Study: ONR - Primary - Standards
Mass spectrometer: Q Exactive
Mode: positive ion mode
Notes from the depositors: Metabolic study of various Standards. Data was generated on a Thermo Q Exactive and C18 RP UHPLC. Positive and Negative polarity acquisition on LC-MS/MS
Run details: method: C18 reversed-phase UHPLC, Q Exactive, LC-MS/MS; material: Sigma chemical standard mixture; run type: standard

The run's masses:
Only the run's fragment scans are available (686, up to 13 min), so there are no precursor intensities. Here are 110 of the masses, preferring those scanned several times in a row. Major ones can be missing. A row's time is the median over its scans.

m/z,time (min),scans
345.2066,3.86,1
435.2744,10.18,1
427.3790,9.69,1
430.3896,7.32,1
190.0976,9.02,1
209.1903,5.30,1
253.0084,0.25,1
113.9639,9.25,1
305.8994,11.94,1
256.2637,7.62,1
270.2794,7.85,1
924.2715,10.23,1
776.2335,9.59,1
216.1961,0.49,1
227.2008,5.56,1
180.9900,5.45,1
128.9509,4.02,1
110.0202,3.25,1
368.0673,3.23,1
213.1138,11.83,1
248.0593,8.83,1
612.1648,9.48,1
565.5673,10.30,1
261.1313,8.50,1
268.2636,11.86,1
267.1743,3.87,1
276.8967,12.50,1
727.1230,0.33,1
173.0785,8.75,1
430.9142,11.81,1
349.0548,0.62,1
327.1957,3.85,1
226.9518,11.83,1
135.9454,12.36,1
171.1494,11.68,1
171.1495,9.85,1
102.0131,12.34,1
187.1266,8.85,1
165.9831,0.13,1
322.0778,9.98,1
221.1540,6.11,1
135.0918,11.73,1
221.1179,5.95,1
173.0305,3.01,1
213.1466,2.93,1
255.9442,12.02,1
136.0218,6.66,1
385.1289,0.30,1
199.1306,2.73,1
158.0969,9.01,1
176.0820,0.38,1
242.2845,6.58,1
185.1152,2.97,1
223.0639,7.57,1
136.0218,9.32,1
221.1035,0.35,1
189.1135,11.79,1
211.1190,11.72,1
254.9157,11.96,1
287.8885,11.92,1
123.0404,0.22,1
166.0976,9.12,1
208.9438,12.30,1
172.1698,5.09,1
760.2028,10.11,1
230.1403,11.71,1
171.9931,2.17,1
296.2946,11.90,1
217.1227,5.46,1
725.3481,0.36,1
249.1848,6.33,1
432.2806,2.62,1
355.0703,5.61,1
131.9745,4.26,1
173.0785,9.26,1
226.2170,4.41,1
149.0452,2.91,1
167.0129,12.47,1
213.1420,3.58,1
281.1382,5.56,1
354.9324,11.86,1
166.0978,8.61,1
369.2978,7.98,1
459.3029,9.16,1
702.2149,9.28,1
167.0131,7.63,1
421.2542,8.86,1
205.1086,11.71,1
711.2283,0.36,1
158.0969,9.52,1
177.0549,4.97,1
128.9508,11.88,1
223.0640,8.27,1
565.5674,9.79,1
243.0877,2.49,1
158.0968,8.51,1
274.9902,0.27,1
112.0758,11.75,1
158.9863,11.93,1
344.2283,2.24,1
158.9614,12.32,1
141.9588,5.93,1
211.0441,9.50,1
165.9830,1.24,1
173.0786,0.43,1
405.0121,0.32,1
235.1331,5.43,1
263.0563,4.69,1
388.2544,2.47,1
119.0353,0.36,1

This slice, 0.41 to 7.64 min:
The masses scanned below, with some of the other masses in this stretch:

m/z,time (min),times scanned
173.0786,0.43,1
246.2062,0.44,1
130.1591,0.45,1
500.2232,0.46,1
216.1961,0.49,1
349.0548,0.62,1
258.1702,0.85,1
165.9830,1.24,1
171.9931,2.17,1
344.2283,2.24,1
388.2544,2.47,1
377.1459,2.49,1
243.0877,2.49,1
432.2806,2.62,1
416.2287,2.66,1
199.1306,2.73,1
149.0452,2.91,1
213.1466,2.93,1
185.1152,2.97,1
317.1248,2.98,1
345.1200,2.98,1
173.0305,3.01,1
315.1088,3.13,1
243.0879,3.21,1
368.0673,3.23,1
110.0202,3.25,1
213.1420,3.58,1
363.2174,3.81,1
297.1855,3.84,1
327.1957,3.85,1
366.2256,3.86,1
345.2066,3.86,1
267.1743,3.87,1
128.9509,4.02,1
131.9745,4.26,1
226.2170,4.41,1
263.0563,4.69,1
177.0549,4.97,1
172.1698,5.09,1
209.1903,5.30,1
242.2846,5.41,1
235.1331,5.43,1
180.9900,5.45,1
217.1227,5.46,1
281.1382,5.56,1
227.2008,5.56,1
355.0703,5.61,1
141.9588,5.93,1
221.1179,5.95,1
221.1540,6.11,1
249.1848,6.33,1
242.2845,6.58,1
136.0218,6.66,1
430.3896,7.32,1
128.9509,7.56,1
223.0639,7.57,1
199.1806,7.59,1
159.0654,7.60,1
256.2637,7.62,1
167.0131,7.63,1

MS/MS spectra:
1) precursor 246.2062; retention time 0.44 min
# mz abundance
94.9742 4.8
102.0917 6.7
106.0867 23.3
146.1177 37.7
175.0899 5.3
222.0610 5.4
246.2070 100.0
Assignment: Ion C13H28NO3+, likely [M+H]+ of C13H27NO3; structure open. (p = 0.95).
Chance of each structure for C13H27NO3 [M+H]+:
- 0.17 CC1(C)CC(O)CC(C)(C)N1CCOCCO (in silico)
- 0.09 CC(C)(O)CON1C(C)(C)CC(O)CC1(C)C
- 0.74 none of these
Fragment ions:
- m/z 246.2070 precursor
- m/z 146.1177 C7H16NO2+
- m/z 106.0867 C4H12NO2+
- m/z 102.0917 C5H12NO+

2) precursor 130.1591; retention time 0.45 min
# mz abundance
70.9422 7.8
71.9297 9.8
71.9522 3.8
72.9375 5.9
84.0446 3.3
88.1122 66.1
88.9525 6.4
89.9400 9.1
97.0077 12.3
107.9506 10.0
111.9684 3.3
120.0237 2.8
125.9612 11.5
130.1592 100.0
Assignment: The ion is C8H20N+. (p = 0.97). Likely class: Organonitrogen compounds.
Fragment ions:
- m/z 130.1592 precursor
- m/z 88.1122 C5H14N+

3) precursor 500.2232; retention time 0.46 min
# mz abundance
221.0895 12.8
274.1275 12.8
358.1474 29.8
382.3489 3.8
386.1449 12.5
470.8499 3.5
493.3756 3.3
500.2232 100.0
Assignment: Tentative composition C21H31N7NaO6+. (p = 0.60).
Chance of each structure for C21H31N7O6 [M+Na]+:
- 0.14 NC(=O)C1CCCN1C(=O)C(Cc1cnc[nH]1)NC(=O)C1CCCN1C(=O)CCC(N)C(=O)O (in silico)
- 0.86 none of these
Fragment ions:
- m/z 500.2232 precursor
- m/z 221.0895 C9H14N2NaO3+

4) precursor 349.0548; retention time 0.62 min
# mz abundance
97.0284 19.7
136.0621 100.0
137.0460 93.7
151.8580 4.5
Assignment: Tentative composition C10H14N4O8P+. (p = 0.81). Likely class: Purine nucleotides.
Fragment ions:
- m/z 137.0460 C5H5N4O+
- m/z 97.0284 C5H5O2+

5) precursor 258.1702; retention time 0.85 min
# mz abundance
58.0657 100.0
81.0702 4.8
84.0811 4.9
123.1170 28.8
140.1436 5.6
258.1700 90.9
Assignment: Ion C13H24NO4+, likely [M+H]+ of C13H23NO4; structure open. (p = 0.99).
Chance of each structure for C13H23NO4 [M+H]+:
- 0.39 4-oxo-4-(2,2,6,6-tetramethylpiperidin-4-yl)oxybutanoic acid, CC1(C)CC(OC(=O)CCC(=O)O)CC(C)(C)N1
- 0.07 COC(=O)CC(=O)OC1CC(C)(C)NC(C)(C)C1
- 0.54 none of these
Fragment ions:
- m/z 258.1700 precursor
- m/z 140.1436 C9H18N+
- m/z 123.1170 C9H15+
- m/z 84.0811 C5H10N+
- m/z 81.0702 C6H9+
- m/z 58.0657 C3H8N+

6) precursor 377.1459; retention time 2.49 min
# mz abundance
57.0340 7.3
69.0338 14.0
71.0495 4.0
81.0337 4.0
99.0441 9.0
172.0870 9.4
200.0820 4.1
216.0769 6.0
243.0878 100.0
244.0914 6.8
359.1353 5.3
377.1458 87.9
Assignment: Putatively Riboflavin (C17H20N4O6, [M+H]+): Cc1cc2nc3c(O)nc(=O)nc-3n(CC(O)C(O)C(O)CO)c2cc1C. (Pteridines and derivatives).
Fragment ions:
- m/z 377.1458 precursor
- m/z 359.1353 C17H19N4O5+
- m/z 243.0878 C12H11N4O2+ (piece *n1c2nc(=O)nc(O)c-2nc2cc(C)c(C)cc21)
- m/z 216.0769 C11H10N3O2+
- m/z 200.0820 C11H10N3O+
- m/z 172.0870 C10H10N3+
- m/z 99.0441 C5H7O2+
- m/z 81.0337 C5H5O+
- m/z 71.0495 C4H7O+
- m/z 69.0338 C4H5O+
- m/z 57.0340 C3H5O+

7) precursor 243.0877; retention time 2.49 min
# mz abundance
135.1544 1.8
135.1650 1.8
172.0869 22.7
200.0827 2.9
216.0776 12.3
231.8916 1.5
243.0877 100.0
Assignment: [M+H]+ of C12H10N4O2: lumichrome, Cc1cc2nc3[nH]c(=O)[nH]c(=O)c3nc2cc1C, or an isomer much like it. (p = 0.94). Likely class: Pteridines and derivatives.
Chance of each structure for C12H10N4O2 [M+H]+:
- 0.46 lumichrome, Cc1cc2nc3[nH]c(=O)[nH]c(=O)c3nc2cc1C
- 0.54 none of these
Fragment ions:
- m/z 243.0877 precursor
- m/z 216.0776 C11H10N3O2+
- m/z 200.0827 C11H10N3O+
- m/z 172.0869 C10H10N3+

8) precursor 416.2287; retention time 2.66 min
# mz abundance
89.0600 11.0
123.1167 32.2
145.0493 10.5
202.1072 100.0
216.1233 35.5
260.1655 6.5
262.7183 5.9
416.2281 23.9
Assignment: Ion C20H34NO8+, likely [M+H]+ of C20H33NO8; structure open. (p = 0.92).
Chance of each structure for C20H33NO8 [M+H]+:
- 0.21 COC(=O)CCC(=O)OC1CC(C)(C)N(CCOC(=O)CCC(=O)O)C(C)(C)C1 (in silico)
- 0.79 none of these
Fragment ions:
- m/z 416.2281 precursor
- m/z 216.1233 C10H18NO4+
- m/z 202.1072 C9H16NO4+
- m/z 145.0493 C6H9O4+
- m/z 123.1167 C9H15+
- m/z 89.0600 C4H9O2+

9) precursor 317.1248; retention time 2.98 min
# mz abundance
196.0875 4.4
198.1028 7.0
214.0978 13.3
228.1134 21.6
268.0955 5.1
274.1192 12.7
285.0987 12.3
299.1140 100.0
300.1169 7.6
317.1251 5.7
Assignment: Ion C15H17N4O4+, likely [M+H]+ of C15H16N4O4; structure open. (p = 0.97). Likely class: Pteridines and derivatives.
Fragment ions:
- m/z 317.1251 precursor
- m/z 299.1140 C15H15N4O3+
- m/z 285.0987 C14H13N4O3+
- m/z 274.1192 C14H16N3O3+
- m/z 228.1134 C13H14N3O+
- m/z 214.0978 C12H12N3O+
- m/z 198.1028 C12H12N3+
- m/z 196.0875 C12H10N3+

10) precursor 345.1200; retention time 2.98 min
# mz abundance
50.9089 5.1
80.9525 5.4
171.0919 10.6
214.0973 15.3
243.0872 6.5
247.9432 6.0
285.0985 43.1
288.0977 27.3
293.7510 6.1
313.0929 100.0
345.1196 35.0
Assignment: Ion C16H17N4O5+, likely [M+H]+ of C16H16N4O5; structure open. (p = 0.95). Likely class: Pteridines and derivatives.
Fragment ions:
- m/z 345.1196 precursor
- m/z 313.0929 C15H13N4O4+
- m/z 288.0977 C14H14N3O4+
- m/z 285.0985 C14H13N4O3+
- m/z 243.0872 C12H11N4O2+
- m/z 214.0973 C12H12N3O+
- m/z 171.0919 C11H11N2+

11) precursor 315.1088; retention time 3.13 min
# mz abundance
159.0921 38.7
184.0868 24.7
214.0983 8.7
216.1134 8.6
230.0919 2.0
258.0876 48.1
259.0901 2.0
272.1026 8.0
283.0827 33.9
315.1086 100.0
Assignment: Ion C15H15N4O4+, likely [M+H]+ of C15H14N4O4; structure open. (p = 0.97). Likely class: Pteridines and derivatives.
Fragment ions:
- m/z 315.1086 precursor
- m/z 283.0827 C14H11N4O3+
- m/z 272.1026 C14H14N3O3+
- m/z 258.0876 C13H12N3O3+
- m/z 230.0919 C12H12N3O2+
- m/z 216.1134 C12H14N3O+
- m/z 214.0983 C12H12N3O+
- m/z 184.0868 C11H10N3+
- m/z 159.0921 C10H11N2+

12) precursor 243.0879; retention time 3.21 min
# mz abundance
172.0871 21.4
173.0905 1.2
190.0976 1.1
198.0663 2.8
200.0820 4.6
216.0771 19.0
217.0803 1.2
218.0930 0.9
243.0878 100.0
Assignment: Neutral formula C12H10N4O2 ([M+H]+); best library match lumichrome, SMILES Cc1cc2nc3[nH]c(=O)[nH]c(=O)c3nc2cc1C. Regioisomers cannot be ruled out by MS2. Belongs to Pteridines and derivatives.
Fragment ions:
- m/z 243.0878 precursor
- m/z 216.0771 C11H10N3O2+
- m/z 200.0820 C11H10N3O+
- m/z 198.0663 C11H8N3O+
- m/z 172.0871 C10H10N3+

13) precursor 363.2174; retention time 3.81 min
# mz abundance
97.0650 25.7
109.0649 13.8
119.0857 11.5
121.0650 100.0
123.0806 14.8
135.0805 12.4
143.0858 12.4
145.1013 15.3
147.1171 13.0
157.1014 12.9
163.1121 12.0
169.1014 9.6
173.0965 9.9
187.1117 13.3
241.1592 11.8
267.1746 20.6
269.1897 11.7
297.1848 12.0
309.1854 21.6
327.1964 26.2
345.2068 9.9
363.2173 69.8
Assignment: [M+H]+, C21H30O5, CC12CCC(=O)C=C1CCC1C2C(O)CC2(C)C1CCC2(O)C(=O)CO, Hydrocortisone [level 2]. (Lipids and lipid-like molecules > Steroids and steroid derivatives).
Fragment ions:
- m/z 363.2173 precursor
- m/z 345.2068 C21H29O4+
- m/z 327.1964 C21H27O3+
- m/z 309.1854 C21H25O2+
- m/z 297.1848 C20H25O2+
- m/z 269.1897 C19H25O+
- m/z 267.1746 C19H23O+
- m/z 241.1592 C17H21O+
- m/z 187.1117 C13H15O+
- m/z 173.0965 C12H13O+
- m/z 169.1014 C13H13+
- m/z 163.1121 C11H15O+
- m/z 157.1014 C12H13+
- m/z 147.1171 C11H15+
- m/z 145.1013 C11H13+
- m/z 143.0858 C11H11+
- m/z 135.0805 C9H11O+
- m/z 123.0806 C8H11O+
- m/z 121.0650 C8H9O+
- m/z 119.0857 C9H11+
- m/z 109.0649 C7H9O+
- m/z 97.0650 C6H9O+

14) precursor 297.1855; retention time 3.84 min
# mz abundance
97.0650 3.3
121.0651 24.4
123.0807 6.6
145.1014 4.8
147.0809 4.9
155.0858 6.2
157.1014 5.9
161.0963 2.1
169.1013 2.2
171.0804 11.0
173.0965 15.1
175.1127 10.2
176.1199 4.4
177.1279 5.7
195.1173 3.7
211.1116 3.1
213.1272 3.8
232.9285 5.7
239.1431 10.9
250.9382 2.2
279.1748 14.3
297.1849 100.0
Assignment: The ion is C20H25O2+. (p = 1.00).
Fragment ions:
- m/z 297.1849 precursor
- m/z 279.1748 C20H23O+
- m/z 239.1431 C17H19O+
- m/z 213.1272 C15H17O+
- m/z 211.1116 C15H15O+
- m/z 195.1173 C15H15+
- m/z 177.1279 C12H17O+
- m/z 176.1199 C12H16O+•
- m/z 175.1127 C12H15O+
- m/z 173.0965 C12H13O+
- m/z 171.0804 C12H11O+
- m/z 169.1013 C13H13+
- m/z 161.0963 C11H13O+
- m/z 157.1014 C12H13+
- m/z 155.0858 C12H11+
- m/z 147.0809 C10H11O+
- m/z 145.1014 C11H13+
- m/z 123.0807 C8H11O+
- m/z 121.0651 C8H9O+
- m/z 97.0650 C6H9O+

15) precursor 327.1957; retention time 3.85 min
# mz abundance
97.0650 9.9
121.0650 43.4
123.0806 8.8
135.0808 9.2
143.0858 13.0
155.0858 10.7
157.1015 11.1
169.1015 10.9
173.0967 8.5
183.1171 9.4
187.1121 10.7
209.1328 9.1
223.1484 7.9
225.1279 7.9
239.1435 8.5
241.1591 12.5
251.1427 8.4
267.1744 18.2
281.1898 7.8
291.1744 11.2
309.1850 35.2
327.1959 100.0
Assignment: Elutes with scan 13, and together they fit one molecule, C21H30O5, as [M+H]+ there and [M+H-2H2O]+ here. That would make the ion C21H27O3+.
Fragment ions:
- m/z 327.1959 precursor
- m/z 309.1850 C21H25O2+
- m/z 291.1744 C21H23O+
- m/z 281.1898 C20H25O+
- m/z 267.1744 C19H23O+
- m/z 241.1591 C17H21O+
- m/z 239.1435 C17H19O+
- m/z 225.1279 C16H17O+
- m/z 223.1484 C17H19+
- m/z 209.1328 C16H17+
- m/z 187.1121 C13H15O+
- m/z 183.1171 C14H15+
- m/z 173.0967 C12H13O+
- m/z 169.1015 C13H13+
- m/z 157.1015 C12H13+
- m/z 143.0858 C11H11+
- m/z 135.0808 C9H11O+
- m/z 123.0806 C8H11O+
- m/z 121.0650 C8H9O+
- m/z 97.0650 C6H9O+

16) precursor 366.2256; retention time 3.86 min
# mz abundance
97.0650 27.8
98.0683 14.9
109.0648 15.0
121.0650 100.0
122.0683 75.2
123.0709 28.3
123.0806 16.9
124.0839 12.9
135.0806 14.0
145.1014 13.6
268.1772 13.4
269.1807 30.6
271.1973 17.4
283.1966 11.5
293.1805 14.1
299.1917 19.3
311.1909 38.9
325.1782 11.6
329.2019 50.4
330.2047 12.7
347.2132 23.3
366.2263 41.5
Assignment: No confident formula. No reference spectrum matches.

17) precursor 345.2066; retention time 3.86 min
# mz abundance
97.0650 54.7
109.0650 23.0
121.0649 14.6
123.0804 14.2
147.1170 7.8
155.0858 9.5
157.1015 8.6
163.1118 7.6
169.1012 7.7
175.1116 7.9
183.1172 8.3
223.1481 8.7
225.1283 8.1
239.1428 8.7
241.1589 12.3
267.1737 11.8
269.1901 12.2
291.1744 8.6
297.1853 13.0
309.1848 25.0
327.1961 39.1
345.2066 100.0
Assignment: Elutes with scan 13, and together they fit one molecule, C21H30O5, as [M+H]+ there and [M+H-H2O]+ here. From this scan alone: Tentatively Anecortave, CC12CCC(=O)C=C1CCC1C2=CCC2(C)C1CCC2(O)C(=O)CO or a related isomer (C21H28O4, [M+H]+). (p = 0.51). Likely class: Steroids and steroid derivatives.
Chance of each structure:
- 0.32 Anecortave, CC12CCC(=O)C=C1CCC1C2=CCC2(C)C1CCC2(O)C(=O)CO as [M+H]+
- 0.21 CC12CCC(=O)C=C1CCC1C2C(O)CC2(C)C1CCC21OCC1=O as [M+H]+
- 0.08 18-Deoxyaldosterone, CC12CCC(=O)C=C1CCC1C2C2CC3(CO2)C(C(=O)CO)CCC13 as [M+H]+
- 0.08 Hydrocortisone, CC12CCC(=O)C=C1CCC1C2C(O)CC2(C)C1CCC2(O)C(=O)CO as [M+H-H2O]+
- 0.31 none of these
Fragment ions:
- m/z 345.2066 precursor
- m/z 327.1961 C21H27O3+
- m/z 309.1848 C21H25O2+
- m/z 297.1853 C20H25O2+
- m/z 291.1744 C21H23O+
- m/z 269.1901 C19H25O+
- m/z 267.1737 C19H23O+
- m/z 241.1589 C17H21O+
- m/z 239.1428 C17H19O+
- m/z 225.1283 C16H17O+
- m/z 223.1481 C17H19+
- m/z 183.1172 C14H15+
- m/z 175.1116 C12H15O+
- m/z 169.1012 C13H13+
- m/z 163.1118 C11H15O+
- m/z 157.1015 C12H13+
- m/z 155.0858 C12H11+
- m/z 147.1170 C11H15+
- m/z 123.0804 C8H11O+
- m/z 121.0649 C8H9O+
- m/z 109.0650 C7H9O+
- m/z 97.0650 C6H9O+

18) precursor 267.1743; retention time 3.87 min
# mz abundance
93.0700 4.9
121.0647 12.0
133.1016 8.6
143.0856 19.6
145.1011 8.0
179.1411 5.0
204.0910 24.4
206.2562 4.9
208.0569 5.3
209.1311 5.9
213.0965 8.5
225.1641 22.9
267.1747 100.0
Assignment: Tentative composition C19H23O+. The call may need more than this one scan. (p = 0.58).
Fragment ions:
- m/z 267.1747 precursor
- m/z 225.1641 C17H21+
- m/z 145.1011 C11H13+
- m/z 143.0856 C11H11+
- m/z 133.1016 C10H13+
- m/z 121.0647 C8H9O+
- m/z 93.0700 C7H9+

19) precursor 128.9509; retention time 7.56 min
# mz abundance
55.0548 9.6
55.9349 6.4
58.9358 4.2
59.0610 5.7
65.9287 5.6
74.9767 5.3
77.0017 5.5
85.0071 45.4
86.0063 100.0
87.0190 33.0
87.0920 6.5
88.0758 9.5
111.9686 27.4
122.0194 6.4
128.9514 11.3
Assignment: Likely inorganic or metal-containing ion. This scan alone may not settle the call. (p = 0.78)

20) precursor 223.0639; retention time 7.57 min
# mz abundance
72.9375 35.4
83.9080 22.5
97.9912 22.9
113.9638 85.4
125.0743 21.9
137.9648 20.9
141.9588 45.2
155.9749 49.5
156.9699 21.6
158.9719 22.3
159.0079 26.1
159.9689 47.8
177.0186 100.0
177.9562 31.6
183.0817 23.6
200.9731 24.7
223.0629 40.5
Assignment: Likely inorganic or metal-containing ion. (p = 0.80)

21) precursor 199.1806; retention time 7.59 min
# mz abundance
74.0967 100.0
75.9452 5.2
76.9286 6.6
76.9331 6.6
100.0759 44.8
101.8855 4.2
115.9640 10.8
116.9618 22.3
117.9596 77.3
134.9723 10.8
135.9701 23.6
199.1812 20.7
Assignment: Ion C11H23N2O+, likely [M+H]+ of C11H22N2O; structure open. (p = 0.77). Likely class: Organic carbonic acids and derivatives.
Chance of each structure for C11H22N2O [M+H]+:
- 0.49 3-cyclohexyl-1,1-diethylurea, CCN(CC)C(=O)NC1CCCCC1
- 0.51 none of these
Fragment ions:
- m/z 199.1812 precursor
- m/z 100.0759 C5H10NO+
- m/z 74.0967 C4H12N+

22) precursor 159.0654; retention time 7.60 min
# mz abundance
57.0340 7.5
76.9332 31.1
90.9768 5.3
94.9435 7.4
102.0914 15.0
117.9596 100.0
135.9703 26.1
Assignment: Likely inorganic or metal-containing ion. (p = 0.80)

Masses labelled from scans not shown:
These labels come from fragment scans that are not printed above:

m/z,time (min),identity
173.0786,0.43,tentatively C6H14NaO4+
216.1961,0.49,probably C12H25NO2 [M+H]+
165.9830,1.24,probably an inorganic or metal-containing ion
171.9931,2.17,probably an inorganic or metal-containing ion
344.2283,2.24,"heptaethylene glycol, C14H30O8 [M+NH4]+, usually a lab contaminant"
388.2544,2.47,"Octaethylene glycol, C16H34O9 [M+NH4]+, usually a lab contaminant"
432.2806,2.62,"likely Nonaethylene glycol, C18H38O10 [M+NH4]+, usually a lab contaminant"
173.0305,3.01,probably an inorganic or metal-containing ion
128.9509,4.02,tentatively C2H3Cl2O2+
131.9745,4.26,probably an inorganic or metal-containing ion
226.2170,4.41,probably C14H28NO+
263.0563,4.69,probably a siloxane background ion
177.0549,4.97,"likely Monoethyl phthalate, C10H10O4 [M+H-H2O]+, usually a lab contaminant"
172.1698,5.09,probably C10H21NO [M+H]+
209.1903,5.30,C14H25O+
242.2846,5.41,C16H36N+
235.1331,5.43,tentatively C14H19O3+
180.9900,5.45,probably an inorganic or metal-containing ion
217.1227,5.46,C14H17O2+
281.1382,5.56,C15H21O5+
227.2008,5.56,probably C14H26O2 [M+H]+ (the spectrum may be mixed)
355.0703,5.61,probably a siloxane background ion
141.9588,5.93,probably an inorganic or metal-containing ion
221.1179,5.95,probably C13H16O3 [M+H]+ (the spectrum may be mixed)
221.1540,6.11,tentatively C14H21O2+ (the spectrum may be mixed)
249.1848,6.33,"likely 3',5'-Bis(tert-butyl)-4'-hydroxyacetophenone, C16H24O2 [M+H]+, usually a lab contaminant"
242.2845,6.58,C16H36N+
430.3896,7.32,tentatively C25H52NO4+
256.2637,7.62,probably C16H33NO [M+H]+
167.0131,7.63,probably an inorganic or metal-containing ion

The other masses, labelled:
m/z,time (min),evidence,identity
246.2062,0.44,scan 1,probably C13H27NO3 [M+H]+
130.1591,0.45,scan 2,C8H20N+
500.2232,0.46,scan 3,tentatively C21H31N7NaO6+
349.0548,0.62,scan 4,tentatively C10H14N4O8P+
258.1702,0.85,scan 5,probably C13H23NO4 [M+H]+
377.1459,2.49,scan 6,"putatively Riboflavin, C17H20N4O6 [M+H]+"
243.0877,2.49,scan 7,"lumichrome or an isomer, C12H10N4O2 [M+H]+"
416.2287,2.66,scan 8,probably C20H33NO8 [M+H]+
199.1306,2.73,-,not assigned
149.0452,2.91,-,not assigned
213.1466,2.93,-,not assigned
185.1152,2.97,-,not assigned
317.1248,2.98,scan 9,probably C15H16N4O4 [M+H]+
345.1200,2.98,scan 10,probably C16H16N4O5 [M+H]+
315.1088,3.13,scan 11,probably C15H14N4O4 [M+H]+
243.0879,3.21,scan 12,"putatively lumichrome, C12H10N4O2 [M+H]+"
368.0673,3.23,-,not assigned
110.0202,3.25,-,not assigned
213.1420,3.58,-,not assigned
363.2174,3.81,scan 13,"putatively Hydrocortisone, C21H30O5 [M+H]+"
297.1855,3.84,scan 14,C20H25O2+
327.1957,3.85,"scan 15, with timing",probably [M+H-2H2O]+ of the molecule that gives 363.2174 (putatively Hydrocortisone)
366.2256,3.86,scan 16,not assigned
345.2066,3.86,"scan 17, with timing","tentatively Anecortave or an isomer, C21H28O4 [M+H]+, though it may just be [M+H-H2O]+ of the molecule that gives 363.2174 (putatively Hydrocortisone)"
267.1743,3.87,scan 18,tentatively C19H23O+
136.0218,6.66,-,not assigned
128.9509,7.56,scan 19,probably an inorganic or metal-containing ion
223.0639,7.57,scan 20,probably an inorganic or metal-containing ion
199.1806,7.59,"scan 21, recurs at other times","probably C11H22N2O [M+H]+ (perhaps background, or a peak's tail)"
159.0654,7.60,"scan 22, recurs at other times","probably an inorganic or metal-containing ion (perhaps background, or a peak's tail)"

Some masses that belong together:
- At 3.81 min, 2 masses probably come from one molecule, putatively Hydrocortisone (C21H30O5): 363.2174 [M+H]+ and 327.1957 [M+H-2H2O]+.